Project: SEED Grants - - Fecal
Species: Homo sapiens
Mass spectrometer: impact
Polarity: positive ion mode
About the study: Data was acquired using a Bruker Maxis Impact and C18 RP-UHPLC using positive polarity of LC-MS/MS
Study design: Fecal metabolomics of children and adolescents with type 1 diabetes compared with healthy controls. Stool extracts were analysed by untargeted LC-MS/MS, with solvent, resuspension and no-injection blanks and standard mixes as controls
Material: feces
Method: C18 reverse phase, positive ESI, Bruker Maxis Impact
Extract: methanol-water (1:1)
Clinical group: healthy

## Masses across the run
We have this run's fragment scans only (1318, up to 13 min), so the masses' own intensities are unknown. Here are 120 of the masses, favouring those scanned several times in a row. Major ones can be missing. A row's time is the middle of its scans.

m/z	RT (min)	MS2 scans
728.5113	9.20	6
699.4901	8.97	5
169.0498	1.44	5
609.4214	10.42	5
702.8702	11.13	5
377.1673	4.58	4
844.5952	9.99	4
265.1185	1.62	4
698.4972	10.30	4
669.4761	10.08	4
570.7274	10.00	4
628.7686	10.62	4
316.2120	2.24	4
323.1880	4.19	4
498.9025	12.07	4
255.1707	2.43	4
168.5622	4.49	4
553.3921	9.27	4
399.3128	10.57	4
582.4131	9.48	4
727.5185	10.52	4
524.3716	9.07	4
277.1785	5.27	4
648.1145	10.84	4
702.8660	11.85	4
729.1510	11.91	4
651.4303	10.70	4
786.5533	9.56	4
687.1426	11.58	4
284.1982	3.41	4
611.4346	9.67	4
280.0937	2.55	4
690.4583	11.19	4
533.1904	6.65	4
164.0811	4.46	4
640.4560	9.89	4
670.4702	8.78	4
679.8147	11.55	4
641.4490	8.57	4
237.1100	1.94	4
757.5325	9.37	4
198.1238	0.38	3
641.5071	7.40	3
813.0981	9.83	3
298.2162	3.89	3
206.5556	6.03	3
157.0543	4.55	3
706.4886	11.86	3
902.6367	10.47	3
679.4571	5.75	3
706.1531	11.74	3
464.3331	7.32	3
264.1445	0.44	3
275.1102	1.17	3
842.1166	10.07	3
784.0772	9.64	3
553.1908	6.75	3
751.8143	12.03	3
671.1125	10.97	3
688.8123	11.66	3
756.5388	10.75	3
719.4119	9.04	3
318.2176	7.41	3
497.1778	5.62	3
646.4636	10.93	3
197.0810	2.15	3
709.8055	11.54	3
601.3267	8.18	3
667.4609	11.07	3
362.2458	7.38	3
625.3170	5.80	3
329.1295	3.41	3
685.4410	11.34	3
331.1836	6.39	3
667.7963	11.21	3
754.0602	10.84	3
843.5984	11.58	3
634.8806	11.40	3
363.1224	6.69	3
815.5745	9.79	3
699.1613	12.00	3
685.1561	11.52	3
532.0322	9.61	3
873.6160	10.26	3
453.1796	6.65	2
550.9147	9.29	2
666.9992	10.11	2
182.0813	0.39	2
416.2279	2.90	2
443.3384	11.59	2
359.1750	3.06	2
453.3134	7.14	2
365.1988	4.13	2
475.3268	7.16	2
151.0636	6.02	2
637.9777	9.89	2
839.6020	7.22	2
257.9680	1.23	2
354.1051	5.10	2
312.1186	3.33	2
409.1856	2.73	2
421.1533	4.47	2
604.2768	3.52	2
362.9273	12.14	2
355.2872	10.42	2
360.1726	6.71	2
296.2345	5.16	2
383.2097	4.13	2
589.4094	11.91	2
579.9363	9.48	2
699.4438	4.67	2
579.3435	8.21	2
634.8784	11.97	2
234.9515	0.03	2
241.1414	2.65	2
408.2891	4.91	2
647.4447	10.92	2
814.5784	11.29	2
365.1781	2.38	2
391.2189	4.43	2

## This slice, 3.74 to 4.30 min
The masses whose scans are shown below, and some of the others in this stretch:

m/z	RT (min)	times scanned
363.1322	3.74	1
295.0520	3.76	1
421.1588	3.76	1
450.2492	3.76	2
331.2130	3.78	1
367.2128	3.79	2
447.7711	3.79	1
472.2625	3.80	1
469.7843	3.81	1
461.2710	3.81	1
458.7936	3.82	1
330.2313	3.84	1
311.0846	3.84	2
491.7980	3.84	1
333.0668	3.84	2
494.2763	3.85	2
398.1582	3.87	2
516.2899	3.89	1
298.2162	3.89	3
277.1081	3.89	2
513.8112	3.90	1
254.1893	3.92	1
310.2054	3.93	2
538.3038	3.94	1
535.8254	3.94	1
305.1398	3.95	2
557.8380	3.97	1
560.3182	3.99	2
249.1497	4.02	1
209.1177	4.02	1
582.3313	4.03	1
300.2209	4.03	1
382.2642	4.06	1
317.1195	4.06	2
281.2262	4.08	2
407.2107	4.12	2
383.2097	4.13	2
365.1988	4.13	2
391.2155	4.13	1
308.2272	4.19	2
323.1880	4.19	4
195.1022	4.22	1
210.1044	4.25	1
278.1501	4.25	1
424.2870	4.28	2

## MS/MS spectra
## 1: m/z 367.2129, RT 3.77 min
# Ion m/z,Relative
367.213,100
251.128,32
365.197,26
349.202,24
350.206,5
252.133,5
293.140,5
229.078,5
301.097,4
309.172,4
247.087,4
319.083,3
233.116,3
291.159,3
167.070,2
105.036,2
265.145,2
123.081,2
Best formula C20H30O6 as [M+H]+; not identified further.
Peak assignments: 123.081: C8H11O+; 167.070: C9H11O3+; 233.116: C14H17O3+; 251.128: C14H19O4+; 265.145: C15H21O4+; 291.159: C17H23O4+; 293.140: C16H21O5+; 309.172: C17H25O5+; 349.202: C20H29O5+; 367.213: precursor

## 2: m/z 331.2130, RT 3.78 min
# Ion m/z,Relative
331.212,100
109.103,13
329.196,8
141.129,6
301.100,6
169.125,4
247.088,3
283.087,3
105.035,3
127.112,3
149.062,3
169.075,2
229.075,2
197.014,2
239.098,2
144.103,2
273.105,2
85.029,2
Formula candidates: C18H27N4O2+, score 0.09. Fragments with one fitting formula: 109.103 C8H13+, 85.029 C4H5O2+.

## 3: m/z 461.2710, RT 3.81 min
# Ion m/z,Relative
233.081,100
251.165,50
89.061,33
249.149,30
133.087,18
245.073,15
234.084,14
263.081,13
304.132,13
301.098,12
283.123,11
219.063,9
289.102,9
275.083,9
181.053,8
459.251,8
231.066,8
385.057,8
Fragments with one fitting formula: 89.061 C4H9O2+.

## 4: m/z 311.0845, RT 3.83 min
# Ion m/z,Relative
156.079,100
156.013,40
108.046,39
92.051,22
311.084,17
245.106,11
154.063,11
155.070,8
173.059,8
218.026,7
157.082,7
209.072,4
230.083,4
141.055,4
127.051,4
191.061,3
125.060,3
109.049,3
[M+H]+ of C12H14N4O4S; best candidate, uncertain: Sulfadimethoxine, COc1cc(NS(=O)(=O)c2ccc(N)cc2)nc(OC)n1. This scan alone may not settle the call. (p = 0.66).
Structure candidates for C12H14N4O4S [M+H]+, most likely first: Sulfadimethoxine, COc1cc(NS(=O)(=O)c2ccc(N)cc2)nc(OC)n1, p=66%; sulphamoprine, COc1cc(OC)nc(NS(=O)(=O)c2ccc(N)cc2)n1, p=8%; Sulfadoxine, COc1ncnc(NS(=O)(=O)c2ccc(N)cc2)c1OC, p=4%; not listed, p=22%
Peak assignments: 92.051: C6H6N+; 108.046: C6H6NO+; 155.070: C8H11O3+; 156.013: C6H6NO2S+; 245.106: C12H13N4O2+; 311.084: precursor

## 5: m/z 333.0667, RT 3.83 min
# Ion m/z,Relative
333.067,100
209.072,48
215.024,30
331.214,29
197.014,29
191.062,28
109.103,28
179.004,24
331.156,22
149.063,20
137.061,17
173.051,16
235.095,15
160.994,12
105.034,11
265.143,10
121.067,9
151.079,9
Appears at about the same time as scan 4, and the two masses fit one molecule, C12H14N4O4S, as [M+H]+ there and [M+Na]+ here. So this ion is probably C12H14N4NaO4S+.
Peak assignments: 105.034: C7H5O+; 109.103: C8H13+; 137.061: C8H9O2+; 235.095: C12H12N4Na+; 333.067: precursor

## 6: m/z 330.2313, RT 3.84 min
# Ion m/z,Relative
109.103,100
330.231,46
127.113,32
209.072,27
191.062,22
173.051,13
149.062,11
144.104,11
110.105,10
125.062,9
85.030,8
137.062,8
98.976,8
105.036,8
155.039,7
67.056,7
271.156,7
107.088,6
Fragments with one fitting formula: 125.062 C7H9O2+, 109.103 C8H13+, 85.030 C4H5O2+, 67.056 C5H7+.

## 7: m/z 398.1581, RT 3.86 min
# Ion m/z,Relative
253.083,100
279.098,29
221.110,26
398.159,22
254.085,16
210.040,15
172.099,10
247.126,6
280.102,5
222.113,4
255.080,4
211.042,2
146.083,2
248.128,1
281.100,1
Likely O=C(O)COCCN1CCN(C2=Nc3ccccc3Sc3ccccc32)CC1 (C21H23N3O3S, [M+H]+). (p = 0.74).
Structure candidates for C21H23N3O3S [M+H]+, most likely first: O=C(O)COCCN1CCN(C2=Nc3ccccc3Sc3ccccc32)CC1, p=74%; not listed, p=26%
Peak assignments: 172.099: C8H14NO3+; 210.040: C13H8NS+ (*C1=Nc2ccccc2Sc2ccccc21); 253.083: C15H13N2S+; 279.098: C17H15N2S+

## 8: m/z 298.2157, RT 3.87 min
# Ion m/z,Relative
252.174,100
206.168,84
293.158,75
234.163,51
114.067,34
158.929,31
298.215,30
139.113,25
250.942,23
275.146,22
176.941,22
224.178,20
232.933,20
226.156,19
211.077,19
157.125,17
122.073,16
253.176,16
Losses from the precursor: C2H6O to 252.174.

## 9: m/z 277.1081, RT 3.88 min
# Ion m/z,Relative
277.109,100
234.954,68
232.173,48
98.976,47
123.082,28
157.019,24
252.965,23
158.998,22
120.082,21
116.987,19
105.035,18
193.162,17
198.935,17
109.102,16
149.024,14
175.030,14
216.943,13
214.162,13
Fragments with one fitting formula: 123.082 C8H11O+, 109.102 C8H13+.

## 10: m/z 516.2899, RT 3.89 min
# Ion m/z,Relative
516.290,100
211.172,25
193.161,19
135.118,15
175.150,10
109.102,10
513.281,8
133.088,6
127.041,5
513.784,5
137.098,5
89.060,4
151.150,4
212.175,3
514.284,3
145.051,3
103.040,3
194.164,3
Fragments with one fitting formula: 137.098 C9H13O+, 135.118 C10H15+, 109.102 C8H13+, 89.060 C4H9O2+.

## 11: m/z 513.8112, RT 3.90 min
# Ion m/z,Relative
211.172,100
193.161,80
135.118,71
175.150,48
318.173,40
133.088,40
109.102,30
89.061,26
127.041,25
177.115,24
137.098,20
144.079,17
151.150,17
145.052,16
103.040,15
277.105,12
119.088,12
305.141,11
Fragments with one fitting formula: 151.150 C11H19+, 137.098 C9H13O+, 135.118 C10H15+, 109.102 C8H13+, 89.061 C4H9O2+.

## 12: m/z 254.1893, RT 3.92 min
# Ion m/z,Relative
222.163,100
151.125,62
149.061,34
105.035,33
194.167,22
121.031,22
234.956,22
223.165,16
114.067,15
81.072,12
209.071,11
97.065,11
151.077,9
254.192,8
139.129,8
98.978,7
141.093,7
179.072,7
Losses from the precursor: CH4O to 222.163, C2H4O2 to 194.167. Fragments with one fitting formula: 141.093 C8H13O2+.

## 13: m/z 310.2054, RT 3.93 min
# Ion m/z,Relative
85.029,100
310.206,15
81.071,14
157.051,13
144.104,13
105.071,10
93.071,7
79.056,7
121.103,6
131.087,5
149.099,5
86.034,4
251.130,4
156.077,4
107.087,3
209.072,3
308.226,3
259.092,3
Tentatively the lipid CAR 10:3 (C17H27NO4, [M+H]+). (p = 0.60).
Peak assignments: 79.056: C6H7+; 81.071: C6H9+; 85.029: C4H5O2+; 93.071: C7H9+; 105.071: C8H9+; 121.103: C9H13+; 131.087: C10H11+; 144.104: C7H14NO2+; 157.051: C7H9O4+; 251.130: C14H19O4+; 310.206: precursor

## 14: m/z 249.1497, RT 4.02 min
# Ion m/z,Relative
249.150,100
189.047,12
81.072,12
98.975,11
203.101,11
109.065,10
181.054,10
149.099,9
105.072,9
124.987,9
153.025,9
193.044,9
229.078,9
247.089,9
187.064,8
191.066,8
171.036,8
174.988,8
Tentative composition C15H21O3+. This scan alone may not settle the call.

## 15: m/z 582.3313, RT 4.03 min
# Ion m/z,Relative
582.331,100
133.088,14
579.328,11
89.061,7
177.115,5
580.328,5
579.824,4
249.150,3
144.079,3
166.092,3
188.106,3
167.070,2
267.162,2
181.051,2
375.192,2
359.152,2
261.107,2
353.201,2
Fragments with one fitting formula: 89.061 C4H9O2+.

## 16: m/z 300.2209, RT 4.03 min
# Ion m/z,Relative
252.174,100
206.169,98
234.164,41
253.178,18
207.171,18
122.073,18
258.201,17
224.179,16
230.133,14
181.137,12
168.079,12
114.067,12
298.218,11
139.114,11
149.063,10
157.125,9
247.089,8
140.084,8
Formula candidates: C16H30NO4+, score 0.08. Fragments with one fitting formula: 157.125 C9H17O2+, 139.114 C9H15O+.

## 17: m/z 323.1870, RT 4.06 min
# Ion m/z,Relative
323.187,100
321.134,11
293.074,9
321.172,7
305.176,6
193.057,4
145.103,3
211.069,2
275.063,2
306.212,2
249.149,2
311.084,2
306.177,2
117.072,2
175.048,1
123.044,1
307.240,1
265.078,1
Tentative composition C16H28NaO5+. This scan alone may not settle the call.

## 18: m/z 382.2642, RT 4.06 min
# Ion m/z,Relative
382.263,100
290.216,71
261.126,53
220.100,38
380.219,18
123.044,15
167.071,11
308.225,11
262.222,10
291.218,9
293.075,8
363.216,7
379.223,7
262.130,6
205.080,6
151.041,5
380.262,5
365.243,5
Tentative composition C21H36NO5+. This scan alone may not settle the call.

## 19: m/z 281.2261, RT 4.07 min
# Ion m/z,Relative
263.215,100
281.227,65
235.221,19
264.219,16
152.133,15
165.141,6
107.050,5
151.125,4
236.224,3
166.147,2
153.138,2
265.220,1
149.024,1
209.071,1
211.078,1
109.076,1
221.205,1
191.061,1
Formula candidates: C16H29N2O2+, score 0.43. Losses from the precursor: H2O to 263.215, CH2O2 to 235.221.

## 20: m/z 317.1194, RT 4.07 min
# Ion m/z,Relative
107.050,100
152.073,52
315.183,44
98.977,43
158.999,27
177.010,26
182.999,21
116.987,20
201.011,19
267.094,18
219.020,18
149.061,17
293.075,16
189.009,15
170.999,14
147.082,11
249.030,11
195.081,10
Tentative composition C15H22ClO5+. This scan alone may not settle the call. Much of the strong signal is not assigned to this ion.

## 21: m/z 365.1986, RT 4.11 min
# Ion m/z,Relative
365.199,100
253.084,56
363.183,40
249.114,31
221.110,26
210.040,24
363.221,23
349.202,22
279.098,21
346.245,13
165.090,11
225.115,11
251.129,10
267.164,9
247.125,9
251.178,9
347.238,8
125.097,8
Tentative composition C20H29O6+. This scan alone may not settle the call.

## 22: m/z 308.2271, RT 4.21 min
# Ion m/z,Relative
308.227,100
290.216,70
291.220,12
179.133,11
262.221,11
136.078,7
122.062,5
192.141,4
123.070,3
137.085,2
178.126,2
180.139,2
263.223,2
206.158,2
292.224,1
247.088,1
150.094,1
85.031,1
Losses from the precursor: H2O to 290.216, CH2O2 to 262.221.

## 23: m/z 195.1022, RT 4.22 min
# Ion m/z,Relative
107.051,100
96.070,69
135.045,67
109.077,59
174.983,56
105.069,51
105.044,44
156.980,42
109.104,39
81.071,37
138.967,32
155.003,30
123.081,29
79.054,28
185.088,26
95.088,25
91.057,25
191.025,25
Tentative composition C11H15O3+.

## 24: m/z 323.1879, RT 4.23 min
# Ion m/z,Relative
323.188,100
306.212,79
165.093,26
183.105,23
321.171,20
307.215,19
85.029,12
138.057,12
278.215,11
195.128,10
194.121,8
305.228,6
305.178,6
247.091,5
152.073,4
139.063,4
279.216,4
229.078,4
Tentative composition C18H27O5+. This scan alone may not settle the call.

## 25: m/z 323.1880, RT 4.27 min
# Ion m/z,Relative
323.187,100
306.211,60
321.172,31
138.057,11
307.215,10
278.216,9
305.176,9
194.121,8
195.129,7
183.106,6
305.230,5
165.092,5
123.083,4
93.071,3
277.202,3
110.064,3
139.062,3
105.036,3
Tentative composition C18H27O5+. This scan alone may not settle the call.

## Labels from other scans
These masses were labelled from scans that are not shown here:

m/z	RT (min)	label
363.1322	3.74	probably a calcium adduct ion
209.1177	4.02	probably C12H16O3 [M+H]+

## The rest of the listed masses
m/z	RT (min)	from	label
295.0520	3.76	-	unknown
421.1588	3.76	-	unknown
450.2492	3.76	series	probably an ethoxylated polymer, in a series 44.026 Da apart in neutral mass
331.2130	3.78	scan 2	unknown
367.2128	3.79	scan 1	probably C20H30O6 [M+H]+
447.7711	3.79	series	probably an ethoxylated polymer, in a series 44.026 Da apart in neutral mass
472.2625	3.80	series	probably an ethoxylated polymer, in a series 44.026 Da apart in neutral mass
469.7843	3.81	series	probably an ethoxylated polymer, in a series 44.026 Da apart in neutral mass
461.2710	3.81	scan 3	unknown
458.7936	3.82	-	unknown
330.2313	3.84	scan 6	unknown
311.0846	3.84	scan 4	tentatively Sulfadimethoxine, C12H14N4O4S [M+H]+, often an added standard
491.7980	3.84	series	probably an ethoxylated polymer, in a series 44.026 Da apart in neutral mass
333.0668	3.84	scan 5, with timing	probably [M+Na]+ of the molecule that gives 311.0846 (tentatively Sulfadimethoxine), often an added standard
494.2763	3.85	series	probably an ethoxylated polymer, in a series 44.026 Da apart in neutral mass
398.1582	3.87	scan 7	likely O=C(O)COCCN1CCN(C2=Nc3ccccc3Sc3ccccc32)CC1, C21H23N3O3S [M+H]+
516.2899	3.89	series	probably an ethoxylated polymer, in a series 44.026 Da apart in neutral mass
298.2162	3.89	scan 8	unknown
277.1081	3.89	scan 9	unknown
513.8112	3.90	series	probably an ethoxylated polymer, in a series 44.026 Da apart in neutral mass
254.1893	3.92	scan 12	unknown
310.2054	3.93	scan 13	tentatively CAR 10:3, C17H27NO4 [M+H]+
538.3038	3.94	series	probably an ethoxylated polymer, in a series 44.026 Da apart in neutral mass
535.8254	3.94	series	probably an ethoxylated polymer, in a series 44.026 Da apart in neutral mass
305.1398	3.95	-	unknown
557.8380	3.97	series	probably an ethoxylated polymer, in a series 44.026 Da apart in neutral mass
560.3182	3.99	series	probably an ethoxylated polymer, in a series 44.026 Da apart in neutral mass
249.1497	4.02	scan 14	tentatively C15H21O3+
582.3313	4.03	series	probably an ethoxylated polymer, in a series 44.026 Da apart in neutral mass
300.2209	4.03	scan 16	unknown
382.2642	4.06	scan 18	tentatively C21H36NO5+
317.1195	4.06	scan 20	tentatively C15H22ClO5+ (the spectrum may be mixed)
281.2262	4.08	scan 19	unknown
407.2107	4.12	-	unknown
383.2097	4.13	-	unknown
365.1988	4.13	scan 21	tentatively C20H29O6+
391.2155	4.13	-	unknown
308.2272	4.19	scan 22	unknown
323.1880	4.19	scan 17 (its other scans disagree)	tentatively C16H28NaO5+
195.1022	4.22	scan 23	tentatively C11H15O3+
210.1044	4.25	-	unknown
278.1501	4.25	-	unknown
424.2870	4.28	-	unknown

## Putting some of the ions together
- At 3.84 min, 2 masses probably come from one molecule, tentatively Sulfadimethoxine (C12H14N4O4S), often an added standard: 311.0846 [M+H]+ and 333.0668 [M+Na]+.